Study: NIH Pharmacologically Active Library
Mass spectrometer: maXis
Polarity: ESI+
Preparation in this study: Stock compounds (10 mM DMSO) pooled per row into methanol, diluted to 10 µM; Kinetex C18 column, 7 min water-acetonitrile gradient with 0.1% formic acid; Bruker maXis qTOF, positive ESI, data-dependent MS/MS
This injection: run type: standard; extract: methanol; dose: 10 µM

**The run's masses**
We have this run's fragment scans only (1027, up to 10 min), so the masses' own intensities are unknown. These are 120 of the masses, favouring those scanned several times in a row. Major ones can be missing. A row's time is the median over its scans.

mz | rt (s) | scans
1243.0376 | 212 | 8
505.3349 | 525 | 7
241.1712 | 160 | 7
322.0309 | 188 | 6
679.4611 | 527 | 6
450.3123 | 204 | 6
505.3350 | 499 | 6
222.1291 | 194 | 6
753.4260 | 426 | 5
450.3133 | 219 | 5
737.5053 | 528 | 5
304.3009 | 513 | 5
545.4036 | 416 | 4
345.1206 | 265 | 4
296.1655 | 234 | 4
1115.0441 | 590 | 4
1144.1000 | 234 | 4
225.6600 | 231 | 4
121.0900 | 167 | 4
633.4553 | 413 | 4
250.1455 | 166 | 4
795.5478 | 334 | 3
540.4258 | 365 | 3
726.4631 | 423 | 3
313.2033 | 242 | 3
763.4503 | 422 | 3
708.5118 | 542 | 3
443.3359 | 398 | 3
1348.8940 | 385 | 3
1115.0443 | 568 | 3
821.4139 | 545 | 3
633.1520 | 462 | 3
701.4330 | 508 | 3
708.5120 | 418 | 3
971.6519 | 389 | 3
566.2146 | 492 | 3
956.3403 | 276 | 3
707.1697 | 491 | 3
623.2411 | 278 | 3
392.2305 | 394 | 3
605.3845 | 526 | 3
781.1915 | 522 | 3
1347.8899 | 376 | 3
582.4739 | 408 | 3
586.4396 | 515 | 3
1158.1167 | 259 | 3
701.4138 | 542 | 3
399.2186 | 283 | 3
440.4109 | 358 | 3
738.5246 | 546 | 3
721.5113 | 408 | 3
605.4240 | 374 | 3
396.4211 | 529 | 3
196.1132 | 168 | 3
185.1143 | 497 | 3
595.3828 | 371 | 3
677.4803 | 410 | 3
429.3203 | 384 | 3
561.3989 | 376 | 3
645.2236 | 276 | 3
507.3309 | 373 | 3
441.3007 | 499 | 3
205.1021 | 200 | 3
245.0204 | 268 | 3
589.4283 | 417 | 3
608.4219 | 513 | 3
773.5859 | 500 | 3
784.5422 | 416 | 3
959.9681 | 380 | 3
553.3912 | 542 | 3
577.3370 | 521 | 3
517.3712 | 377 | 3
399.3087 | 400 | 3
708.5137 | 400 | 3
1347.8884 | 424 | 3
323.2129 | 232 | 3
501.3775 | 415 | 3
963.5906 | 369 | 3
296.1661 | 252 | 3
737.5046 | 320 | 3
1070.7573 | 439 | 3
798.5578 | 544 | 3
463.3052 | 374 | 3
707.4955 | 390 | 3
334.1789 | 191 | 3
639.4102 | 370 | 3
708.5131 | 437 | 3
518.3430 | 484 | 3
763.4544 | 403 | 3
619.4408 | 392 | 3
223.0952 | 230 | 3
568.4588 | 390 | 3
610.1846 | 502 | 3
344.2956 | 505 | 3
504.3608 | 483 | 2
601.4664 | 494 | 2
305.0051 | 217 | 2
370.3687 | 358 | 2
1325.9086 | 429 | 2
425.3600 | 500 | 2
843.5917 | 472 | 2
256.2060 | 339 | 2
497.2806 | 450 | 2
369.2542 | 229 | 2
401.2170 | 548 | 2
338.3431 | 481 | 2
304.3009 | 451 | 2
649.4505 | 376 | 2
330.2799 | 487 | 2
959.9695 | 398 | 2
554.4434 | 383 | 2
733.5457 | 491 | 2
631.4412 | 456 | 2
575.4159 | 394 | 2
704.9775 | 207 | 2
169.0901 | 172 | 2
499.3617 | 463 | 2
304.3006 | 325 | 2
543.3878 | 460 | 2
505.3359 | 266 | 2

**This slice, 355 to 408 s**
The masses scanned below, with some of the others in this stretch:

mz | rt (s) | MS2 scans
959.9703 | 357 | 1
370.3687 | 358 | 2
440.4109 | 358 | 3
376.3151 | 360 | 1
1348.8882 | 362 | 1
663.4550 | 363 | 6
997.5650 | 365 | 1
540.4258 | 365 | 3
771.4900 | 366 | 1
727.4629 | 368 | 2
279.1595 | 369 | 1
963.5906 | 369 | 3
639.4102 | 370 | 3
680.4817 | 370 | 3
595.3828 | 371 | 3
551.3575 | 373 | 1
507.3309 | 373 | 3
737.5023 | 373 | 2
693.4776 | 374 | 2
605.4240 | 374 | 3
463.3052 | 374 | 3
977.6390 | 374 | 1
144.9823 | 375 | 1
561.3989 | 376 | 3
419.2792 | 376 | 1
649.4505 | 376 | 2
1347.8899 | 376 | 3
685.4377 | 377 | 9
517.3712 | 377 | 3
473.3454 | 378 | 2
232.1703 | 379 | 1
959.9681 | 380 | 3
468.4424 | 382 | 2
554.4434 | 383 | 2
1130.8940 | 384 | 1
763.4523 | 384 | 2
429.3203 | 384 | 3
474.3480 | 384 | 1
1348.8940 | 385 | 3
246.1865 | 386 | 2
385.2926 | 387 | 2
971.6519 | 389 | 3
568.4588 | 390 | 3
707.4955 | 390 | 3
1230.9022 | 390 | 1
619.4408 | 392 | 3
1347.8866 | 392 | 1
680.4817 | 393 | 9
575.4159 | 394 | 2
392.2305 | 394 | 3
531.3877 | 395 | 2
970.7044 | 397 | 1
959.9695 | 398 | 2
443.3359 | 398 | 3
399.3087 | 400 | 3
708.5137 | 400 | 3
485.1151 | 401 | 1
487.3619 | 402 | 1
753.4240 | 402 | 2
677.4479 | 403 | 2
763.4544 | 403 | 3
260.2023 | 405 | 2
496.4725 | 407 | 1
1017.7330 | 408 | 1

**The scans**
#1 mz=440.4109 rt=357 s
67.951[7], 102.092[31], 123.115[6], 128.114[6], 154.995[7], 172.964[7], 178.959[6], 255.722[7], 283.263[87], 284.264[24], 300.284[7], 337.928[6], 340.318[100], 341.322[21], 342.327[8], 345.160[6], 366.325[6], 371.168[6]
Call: Likely formula C27H53NO3 ([M+H]+, ion C27H54NO3+). This scan alone may not settle the call. Confidence 0.91.
Ranked candidates for C27H53NO3 [M+H]+:
- CCCCCCCCCCCCCCCC(=O)OCCN1C(C)(C)CC(O)CC1(C)C (in silico) (18%)
- other (82%)
Peaks:
- 102.092: C5H12NO+
- 123.115: C9H15+
- 283.263: C18H35O2+ (loss of C9H19NO)
- 340.318: C21H42NO2+ (loss of C6H12O)

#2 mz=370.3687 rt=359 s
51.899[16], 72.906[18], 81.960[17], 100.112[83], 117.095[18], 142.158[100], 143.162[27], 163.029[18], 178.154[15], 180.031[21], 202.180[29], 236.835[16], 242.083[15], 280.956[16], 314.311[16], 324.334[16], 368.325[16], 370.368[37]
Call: Tentative composition C23H48NO2+. Some main peaks are unassigned, so the spectrum may be mixed.

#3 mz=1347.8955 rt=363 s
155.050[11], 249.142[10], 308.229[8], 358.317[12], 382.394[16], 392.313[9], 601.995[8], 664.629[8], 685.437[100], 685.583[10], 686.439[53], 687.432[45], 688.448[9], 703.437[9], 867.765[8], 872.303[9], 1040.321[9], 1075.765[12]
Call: Tentative composition C84H126NaO8P2+. Another ion of the same compound would help confirm this. Some main peaks are unassigned, so the spectrum may be mixed.

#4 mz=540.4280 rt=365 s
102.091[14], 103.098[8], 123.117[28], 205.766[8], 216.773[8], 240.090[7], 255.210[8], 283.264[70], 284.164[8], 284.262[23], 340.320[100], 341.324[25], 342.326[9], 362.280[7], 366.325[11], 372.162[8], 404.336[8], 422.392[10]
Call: Tentative composition C31H58NO6+. This scan alone may not settle the call. Confidence 0.74.
Peaks:
- 102.091: C5H12NO+
- 123.117: C9H15+
- 255.210: C19H27+
- 283.264: C18H35O2+
- 284.164: C18H22NO2+
- 340.320: C21H42NO2+
- 404.336: C22H46NO5+ (loss of C9H12O)

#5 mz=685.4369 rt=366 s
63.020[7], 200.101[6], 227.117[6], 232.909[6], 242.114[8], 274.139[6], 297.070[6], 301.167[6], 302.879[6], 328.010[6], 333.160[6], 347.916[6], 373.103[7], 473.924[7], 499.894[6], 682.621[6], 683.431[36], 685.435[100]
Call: The ion is C42H63NaO4P+. Another ion of the same compound would help confirm this.

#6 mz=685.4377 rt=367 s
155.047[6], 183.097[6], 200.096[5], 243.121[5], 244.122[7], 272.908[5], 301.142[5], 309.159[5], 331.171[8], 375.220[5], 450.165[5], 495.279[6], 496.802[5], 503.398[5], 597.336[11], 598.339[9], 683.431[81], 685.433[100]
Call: The ion is C42H63NaO4P+. Another ion of the same compound would help confirm this.

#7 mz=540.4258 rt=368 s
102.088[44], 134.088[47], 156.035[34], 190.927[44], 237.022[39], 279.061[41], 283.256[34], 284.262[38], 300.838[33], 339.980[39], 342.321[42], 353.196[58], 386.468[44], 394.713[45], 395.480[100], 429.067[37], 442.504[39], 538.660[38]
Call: Tentative composition C31H58NO6+. This scan alone may not settle the call. Some main peaks are unassigned, so the spectrum may be mixed.

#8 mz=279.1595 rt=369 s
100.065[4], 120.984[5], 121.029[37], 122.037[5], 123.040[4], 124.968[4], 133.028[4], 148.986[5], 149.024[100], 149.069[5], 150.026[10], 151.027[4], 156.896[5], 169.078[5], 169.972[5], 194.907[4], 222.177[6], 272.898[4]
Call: Likely formula C16H22O4 ([M+H]+, ion C16H23O4+). Confidence 0.90. Class: Benzene and substituted derivatives.
Ranked candidates for C16H22O4 [M+H]+:
- Dibutyl phthalate, CCCCOC(=O)c1ccccc1C(=O)OCCCC (26%)
- Diisobutyl phthalate, CC(C)COC(=O)c1ccccc1C(=O)OCC(C)C (4%)
- Butyl isobutyl phthalate, CCCCOC(=O)c1ccccc1C(=O)OCC(C)C (4%)
- other (66%)
Peaks:
- 121.029: C7H5O2+ (loss of C9H18O2)
- 149.024: C8H5O3+ (loss of C8H18O)

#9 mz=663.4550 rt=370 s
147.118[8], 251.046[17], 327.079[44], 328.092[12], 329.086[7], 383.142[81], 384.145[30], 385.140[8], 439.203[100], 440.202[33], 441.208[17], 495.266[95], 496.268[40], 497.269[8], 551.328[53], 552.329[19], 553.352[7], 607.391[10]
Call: Likely Tris(2,4-di-tert-butylphenyl)phosphate, CC(C)(C)c1ccc(OP(=O)(Oc2ccc(C(C)(C)C)cc2C(C)(C)C)Oc2ccc(C(C)(C)C)cc2C(C)(C)C)c(C(C)(C)C)c1 (C42H63O4P, [M+H]+). Confidence 0.79. Class: Organic phosphoric acids and derivatives.
Ranked candidates for C42H63O4P [M+H]+:
- Tris(2,4-di-tert-butylphenyl)phosphate, CC(C)(C)c1ccc(OP(=O)(Oc2ccc(C(C)(C)C)cc2C(C)(C)C)Oc2ccc(C(C)(C)C)cc2C(C)(C)C)c(C(C)(C)C)c1 (79%)
- other (21%)
Peaks:
- 147.118: C11H15+
- 383.142: C22H24O4P+
- 439.203: C26H32O4P+
- 495.266: C30H40O4P+ (loss of C12H24)
- 551.328: C34H48O4P+ (loss of C8H16)
- 607.391: C38H56O4P+ (loss of C4H8)

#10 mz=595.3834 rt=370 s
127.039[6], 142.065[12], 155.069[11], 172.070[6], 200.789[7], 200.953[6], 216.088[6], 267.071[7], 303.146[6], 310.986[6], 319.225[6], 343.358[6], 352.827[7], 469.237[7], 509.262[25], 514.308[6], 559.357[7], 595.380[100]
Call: Tentative composition C33H55O9+. This scan alone may not settle the call.

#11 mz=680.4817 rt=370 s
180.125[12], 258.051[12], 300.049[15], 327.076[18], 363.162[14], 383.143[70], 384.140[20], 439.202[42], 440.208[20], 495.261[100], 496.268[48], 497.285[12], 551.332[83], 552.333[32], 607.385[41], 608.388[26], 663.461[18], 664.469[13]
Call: Tentative composition C42H67NO4P+. Confidence 0.86. Class: Organic phosphoric acids and derivatives.
Peaks:
- 383.143: C22H24O4P+
- 439.202: C26H32O4P+
- 495.261: C30H40O4P+ (loss of C12H27N)
- 497.285: C30H42O4P+ (loss of C12H25N)
- 551.332: C34H48O4P+ (loss of C8H19N)
- 607.385: C38H56O4P+ (loss of C4H11N)
- 608.388: C37H55NO4P+ (loss of C5H12)

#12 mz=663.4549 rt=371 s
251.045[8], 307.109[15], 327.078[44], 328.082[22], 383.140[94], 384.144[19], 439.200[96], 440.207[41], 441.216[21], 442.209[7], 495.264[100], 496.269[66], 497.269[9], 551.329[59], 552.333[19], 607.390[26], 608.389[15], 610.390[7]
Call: Likely Tris(2,4-di-tert-butylphenyl)phosphate, CC(C)(C)c1ccc(OP(=O)(Oc2ccc(C(C)(C)C)cc2C(C)(C)C)Oc2ccc(C(C)(C)C)cc2C(C)(C)C)c(C(C)(C)C)c1 (C42H63O4P, [M+H]+). Confidence 0.80.
Ranked candidates for C42H63O4P [M+H]+:
- Tris(2,4-di-tert-butylphenyl)phosphate, CC(C)(C)c1ccc(OP(=O)(Oc2ccc(C(C)(C)C)cc2C(C)(C)C)Oc2ccc(C(C)(C)C)cc2C(C)(C)C)c(C(C)(C)C)c1 (80%)
- other (20%)
Peaks:
- 251.045: C12H12O4P+
- 383.140: C22H24O4P+
- 439.200: C26H32O4P+
- 441.216: C26H34O4P+
- 495.264: C30H40O4P+ (loss of C12H24)
- 551.329: C34H48O4P+ (loss of C8H16)
- 607.390: C38H56O4P+ (loss of C4H8)

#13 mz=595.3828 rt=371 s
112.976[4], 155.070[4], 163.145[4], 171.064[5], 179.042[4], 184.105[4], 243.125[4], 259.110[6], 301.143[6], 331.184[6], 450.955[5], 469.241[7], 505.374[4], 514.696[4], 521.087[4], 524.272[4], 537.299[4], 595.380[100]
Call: Tentative composition C33H55O9+. This scan alone may not settle the call.

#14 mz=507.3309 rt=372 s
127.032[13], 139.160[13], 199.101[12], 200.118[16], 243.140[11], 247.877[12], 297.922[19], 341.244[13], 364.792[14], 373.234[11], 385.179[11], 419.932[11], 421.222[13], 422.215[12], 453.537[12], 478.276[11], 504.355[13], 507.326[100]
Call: Tentative composition C29H47O7+. This scan alone may not settle the call.

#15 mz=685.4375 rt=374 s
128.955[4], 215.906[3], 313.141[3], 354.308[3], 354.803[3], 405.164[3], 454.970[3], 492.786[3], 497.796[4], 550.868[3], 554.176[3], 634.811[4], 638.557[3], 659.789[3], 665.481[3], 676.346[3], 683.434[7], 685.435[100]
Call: The ion is C42H63NaO4P+. Another ion of the same compound would help confirm this.

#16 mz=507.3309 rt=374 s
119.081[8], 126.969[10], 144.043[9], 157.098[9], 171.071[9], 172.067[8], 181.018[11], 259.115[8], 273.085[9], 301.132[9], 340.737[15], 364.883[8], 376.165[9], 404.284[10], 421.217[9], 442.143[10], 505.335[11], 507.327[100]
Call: Tentative composition C29H47O7+. This scan alone may not settle the call.

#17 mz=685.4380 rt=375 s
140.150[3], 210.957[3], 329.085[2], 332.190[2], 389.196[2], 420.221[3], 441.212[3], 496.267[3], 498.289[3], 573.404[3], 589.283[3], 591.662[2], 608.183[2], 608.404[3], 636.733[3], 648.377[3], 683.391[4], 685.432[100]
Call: The ion is C42H63NaO4P+. Another ion of the same compound would help confirm this.

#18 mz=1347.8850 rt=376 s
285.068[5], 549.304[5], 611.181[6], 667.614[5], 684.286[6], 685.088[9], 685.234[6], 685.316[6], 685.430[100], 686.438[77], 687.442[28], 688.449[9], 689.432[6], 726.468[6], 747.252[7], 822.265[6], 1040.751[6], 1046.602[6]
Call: The ion is C84H126NaO8P2+. Another ion of the same compound would help confirm this. Some main peaks are unassigned, so the spectrum may be mixed.

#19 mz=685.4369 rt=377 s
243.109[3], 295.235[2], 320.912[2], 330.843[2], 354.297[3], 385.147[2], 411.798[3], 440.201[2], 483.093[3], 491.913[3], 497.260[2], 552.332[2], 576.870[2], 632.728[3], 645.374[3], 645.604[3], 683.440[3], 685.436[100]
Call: The ion is C42H63NaO4P+. Another ion of the same compound would help confirm this.

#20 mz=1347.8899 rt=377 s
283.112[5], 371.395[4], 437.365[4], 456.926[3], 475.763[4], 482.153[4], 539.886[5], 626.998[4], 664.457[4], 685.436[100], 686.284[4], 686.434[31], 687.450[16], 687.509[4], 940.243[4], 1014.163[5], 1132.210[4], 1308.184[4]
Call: The ion is C84H126NaO8P2+. Another ion of the same compound would help confirm this. Some main peaks are unassigned, so the spectrum may be mixed.

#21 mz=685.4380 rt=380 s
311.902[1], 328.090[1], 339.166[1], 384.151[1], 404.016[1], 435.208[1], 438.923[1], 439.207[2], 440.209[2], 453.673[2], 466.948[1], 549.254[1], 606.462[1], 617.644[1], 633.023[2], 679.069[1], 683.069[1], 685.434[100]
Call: The ion is C42H63NaO4P+. Another ion of the same compound would help confirm this.

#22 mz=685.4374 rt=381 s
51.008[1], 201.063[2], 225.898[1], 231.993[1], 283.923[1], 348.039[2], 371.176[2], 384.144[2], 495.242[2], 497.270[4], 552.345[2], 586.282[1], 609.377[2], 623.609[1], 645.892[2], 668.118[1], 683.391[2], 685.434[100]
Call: Tentative composition C42H63NaO4P+. Another ion of the same compound would help confirm this.

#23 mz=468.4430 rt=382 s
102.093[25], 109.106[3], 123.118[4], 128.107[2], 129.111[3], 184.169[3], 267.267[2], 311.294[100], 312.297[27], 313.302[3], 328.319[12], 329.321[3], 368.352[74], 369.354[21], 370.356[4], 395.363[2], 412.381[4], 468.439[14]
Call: Tentatively CCCCCCCCCCCCCCCCCC(=O)OCCN1C(C)(C)CC(O)CC1(C)C or a related isomer (C29H57NO3, [M+H]+). Confidence 0.62. Class: Fatty Acyls.
Peaks:
- 102.093: C5H12NO+
- 311.294: C20H39O2+ (loss of C9H19NO)
- 328.319: C20H42NO2+ (loss of C9H16O)
- 368.352: C23H46NO2+ (loss of C6H12O)
- 468.439: C29H58NO3+ (precursor)

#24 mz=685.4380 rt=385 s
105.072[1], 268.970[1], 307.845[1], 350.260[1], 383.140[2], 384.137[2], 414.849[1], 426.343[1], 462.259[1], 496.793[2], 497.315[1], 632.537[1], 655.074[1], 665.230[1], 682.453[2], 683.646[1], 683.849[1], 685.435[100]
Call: Tentative composition C42H63NaO4P+. Another ion of the same compound would help confirm this.

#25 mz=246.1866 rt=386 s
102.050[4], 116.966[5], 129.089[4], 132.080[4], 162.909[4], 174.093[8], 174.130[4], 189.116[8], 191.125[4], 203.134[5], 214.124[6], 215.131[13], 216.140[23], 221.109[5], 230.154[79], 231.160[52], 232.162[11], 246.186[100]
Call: Tentative composition C16H24NO+. This scan alone may not settle the call. Confidence 0.65.
Peaks:
- 132.080: C9H10N+ (loss of C7H14O)
- 216.140: C14H18NO+ (loss of C2H6)
- 230.154: C15H20NO+ (loss of CH4)
- 246.186: C16H24NO+ (precursor)

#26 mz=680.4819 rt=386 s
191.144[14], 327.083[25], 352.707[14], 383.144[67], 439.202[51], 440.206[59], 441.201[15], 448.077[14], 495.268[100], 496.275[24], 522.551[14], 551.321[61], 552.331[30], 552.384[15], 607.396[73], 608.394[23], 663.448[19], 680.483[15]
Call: The ion is C42H67NO4P+. Another ion of the same compound would help confirm this. Confidence 0.94.
Peaks:
- 191.144: C13H19O+
- 383.144: C22H24O4P+
- 439.202: C26H32O4P+
- 495.268: C30H40O4P+ (loss of C12H27N)
- 551.321: C34H48O4P+ (loss of C8H19N)
- 607.396: C38H56O4P+ (loss of C4H11N)
- 663.448: C42H64O4P+ (loss of NH3)
- 680.483: C42H67NO4P+ (precursor)

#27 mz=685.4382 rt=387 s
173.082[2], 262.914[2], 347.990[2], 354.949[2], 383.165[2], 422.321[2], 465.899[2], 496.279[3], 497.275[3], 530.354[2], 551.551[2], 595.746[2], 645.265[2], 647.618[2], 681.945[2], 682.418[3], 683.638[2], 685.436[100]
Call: The ion is C42H63NaO4P+. Another ion of the same compound would help confirm this.

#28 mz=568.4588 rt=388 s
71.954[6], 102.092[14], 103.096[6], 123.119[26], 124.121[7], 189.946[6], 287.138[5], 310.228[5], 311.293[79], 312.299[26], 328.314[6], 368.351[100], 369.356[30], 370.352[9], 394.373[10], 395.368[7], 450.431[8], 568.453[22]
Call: Likely formula C33H61NO6 ([M+H]+, ion C33H62NO6+). Confidence 0.81.
Ranked candidates for C33H61NO6 [M+H]+:
- CCCCCCCCCCCCCCCCCC(=O)OCCN1C(C)(C)CC(OC(=O)CCC(=O)O)CC1(C)C (in silico) (21%)
- other (79%)
Peaks:
- 102.092: C5H12NO+
- 311.293: C20H39O2+
- 368.351: C23H46NO2+
- 450.431: C29H56NO2+ (loss of C4H6O4)
- 568.453: C33H62NO6+ (precursor)

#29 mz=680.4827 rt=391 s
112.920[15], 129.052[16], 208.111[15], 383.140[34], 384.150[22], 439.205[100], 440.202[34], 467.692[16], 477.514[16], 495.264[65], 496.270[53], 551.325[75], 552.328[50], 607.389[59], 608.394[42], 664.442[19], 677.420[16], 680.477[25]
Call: The ion is C42H67NO4P+. Another ion of the same compound would help confirm this. Confidence 0.95.
Peaks:
- 383.140: C22H24O4P+
- 439.205: C26H32O4P+
- 440.202: C25H31NO4P+
- 495.264: C30H40O4P+ (loss of C12H27N)
- 551.325: C34H48O4P+ (loss of C8H19N)
- 552.328: C33H47NO4P+ (loss of C9H20)
- 607.389: C38H56O4P+ (loss of C4H11N)
- 664.442: C41H63NO4P+ (loss of CH4)
- 680.477: C42H67NO4P+ (precursor)

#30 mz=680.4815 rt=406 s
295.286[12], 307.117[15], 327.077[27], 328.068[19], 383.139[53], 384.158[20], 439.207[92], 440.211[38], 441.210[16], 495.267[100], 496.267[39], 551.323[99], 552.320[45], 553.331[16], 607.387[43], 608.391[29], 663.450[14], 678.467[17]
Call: The ion is C42H67NO4P+. Another ion of the same compound would help confirm this. Confidence 0.94.
Peaks:
- 383.139: C22H24O4P+
- 439.207: C26H32O4P+
- 495.267: C30H40O4P+ (loss of C12H27N)
- 551.323: C34H48O4P+ (loss of C8H19N)
- 552.320: C33H47NO4P+ (loss of C9H20)
- 607.387: C38H56O4P+ (loss of C4H11N)
- 608.391: C37H55NO4P+ (loss of C5H12)
- 663.450: C42H64O4P+ (loss of NH3)

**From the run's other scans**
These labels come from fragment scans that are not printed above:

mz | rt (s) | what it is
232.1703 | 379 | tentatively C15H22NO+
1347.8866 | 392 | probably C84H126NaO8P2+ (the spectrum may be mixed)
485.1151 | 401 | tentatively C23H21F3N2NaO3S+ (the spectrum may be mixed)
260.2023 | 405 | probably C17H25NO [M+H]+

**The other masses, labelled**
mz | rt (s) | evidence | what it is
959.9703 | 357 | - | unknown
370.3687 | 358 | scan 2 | tentatively C23H48NO2+ (the spectrum may be mixed)
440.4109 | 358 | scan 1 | probably C27H53NO3 [M+H]+
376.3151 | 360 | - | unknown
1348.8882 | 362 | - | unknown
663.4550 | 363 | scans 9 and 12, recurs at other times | likely Tris(2,4-di-tert-butylphenyl)phosphate, C42H63O4P [M+H]+, usually a lab contaminant (perhaps background, or a peak's tail)
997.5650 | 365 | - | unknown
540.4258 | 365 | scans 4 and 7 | tentatively C31H58NO6+
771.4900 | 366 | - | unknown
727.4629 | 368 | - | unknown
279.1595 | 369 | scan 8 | probably C16H22O4 [M+H]+
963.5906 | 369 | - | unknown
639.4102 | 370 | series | probably a PEG-type polymer or detergent, in a series 44.026 Da apart in neutral mass
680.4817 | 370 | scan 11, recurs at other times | tentatively C42H67NO4P+ (perhaps background, or a peak's tail)
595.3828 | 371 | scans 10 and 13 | tentatively C33H55O9+, in a PEG-type series, so probably a contaminant
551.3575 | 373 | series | probably a PEG-type polymer or detergent, in a series 44.026 Da apart in neutral mass
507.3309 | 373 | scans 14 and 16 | tentatively C29H47O7+, in a PEG-type series, so probably a contaminant
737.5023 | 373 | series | probably a PEG-type polymer or detergent, in a series 44.026 Da apart in neutral mass
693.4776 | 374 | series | probably a PEG-type polymer or detergent, in a series 44.026 Da apart in neutral mass
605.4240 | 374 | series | probably a PEG-type polymer or detergent, in a series 44.026 Da apart in neutral mass
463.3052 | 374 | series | probably a PEG-type polymer or detergent, in a series 44.026 Da apart in neutral mass
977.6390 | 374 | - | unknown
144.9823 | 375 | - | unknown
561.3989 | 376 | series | probably a PEG-type polymer or detergent, in a series 44.026 Da apart in neutral mass
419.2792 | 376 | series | probably a PEG-type polymer or detergent, in a series 44.026 Da apart in neutral mass
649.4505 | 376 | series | probably a PEG-type polymer or detergent, in a series 44.026 Da apart in neutral mass
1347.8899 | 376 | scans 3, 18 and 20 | tentatively C84H126NaO8P2+ (the spectrum may be mixed)
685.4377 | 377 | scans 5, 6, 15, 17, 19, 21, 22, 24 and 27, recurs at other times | probably C42H63NaO4P+ (perhaps background, or a peak's tail)
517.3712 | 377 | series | probably a PEG-type polymer or detergent, in a series 44.026 Da apart in neutral mass
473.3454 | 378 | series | probably a PEG-type polymer or detergent, in a series 44.026 Da apart in neutral mass
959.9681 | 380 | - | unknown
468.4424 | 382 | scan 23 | tentatively CCCCCCCCCCCCCCCCCC(=O)OCCN1C(C)(C)CC(O)CC1(C)C or an isomer, C29H57NO3 [M+H]+, usually a lab contaminant
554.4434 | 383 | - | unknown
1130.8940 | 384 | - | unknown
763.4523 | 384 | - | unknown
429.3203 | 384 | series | probably a PEG-type polymer or detergent, in a series 44.026 Da apart in neutral mass
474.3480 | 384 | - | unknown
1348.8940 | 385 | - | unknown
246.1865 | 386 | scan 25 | tentatively C16H24NO+
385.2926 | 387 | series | probably a PEG-type polymer or detergent, in a series 44.026 Da apart in neutral mass
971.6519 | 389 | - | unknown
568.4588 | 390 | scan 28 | probably C33H61NO6 [M+H]+
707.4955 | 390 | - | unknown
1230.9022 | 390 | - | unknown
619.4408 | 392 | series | probably a PEG-type polymer or detergent, in a series 44.026 Da apart in neutral mass
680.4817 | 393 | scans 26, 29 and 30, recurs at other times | probably C42H67NO4P+ (perhaps background, or a peak's tail)
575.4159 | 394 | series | probably a PEG-type polymer or detergent, in a series 44.026 Da apart in neutral mass
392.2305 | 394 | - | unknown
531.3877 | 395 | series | probably a PEG-type polymer or detergent, in a series 44.026 Da apart in neutral mass
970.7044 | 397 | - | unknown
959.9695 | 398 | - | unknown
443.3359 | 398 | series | probably a PEG-type polymer or detergent, in a series 44.026 Da apart in neutral mass
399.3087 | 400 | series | probably a PEG-type polymer or detergent, in a series 44.026 Da apart in neutral mass
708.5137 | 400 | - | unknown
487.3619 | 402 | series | probably a PEG-type polymer or detergent, in a series 44.026 Da apart in neutral mass
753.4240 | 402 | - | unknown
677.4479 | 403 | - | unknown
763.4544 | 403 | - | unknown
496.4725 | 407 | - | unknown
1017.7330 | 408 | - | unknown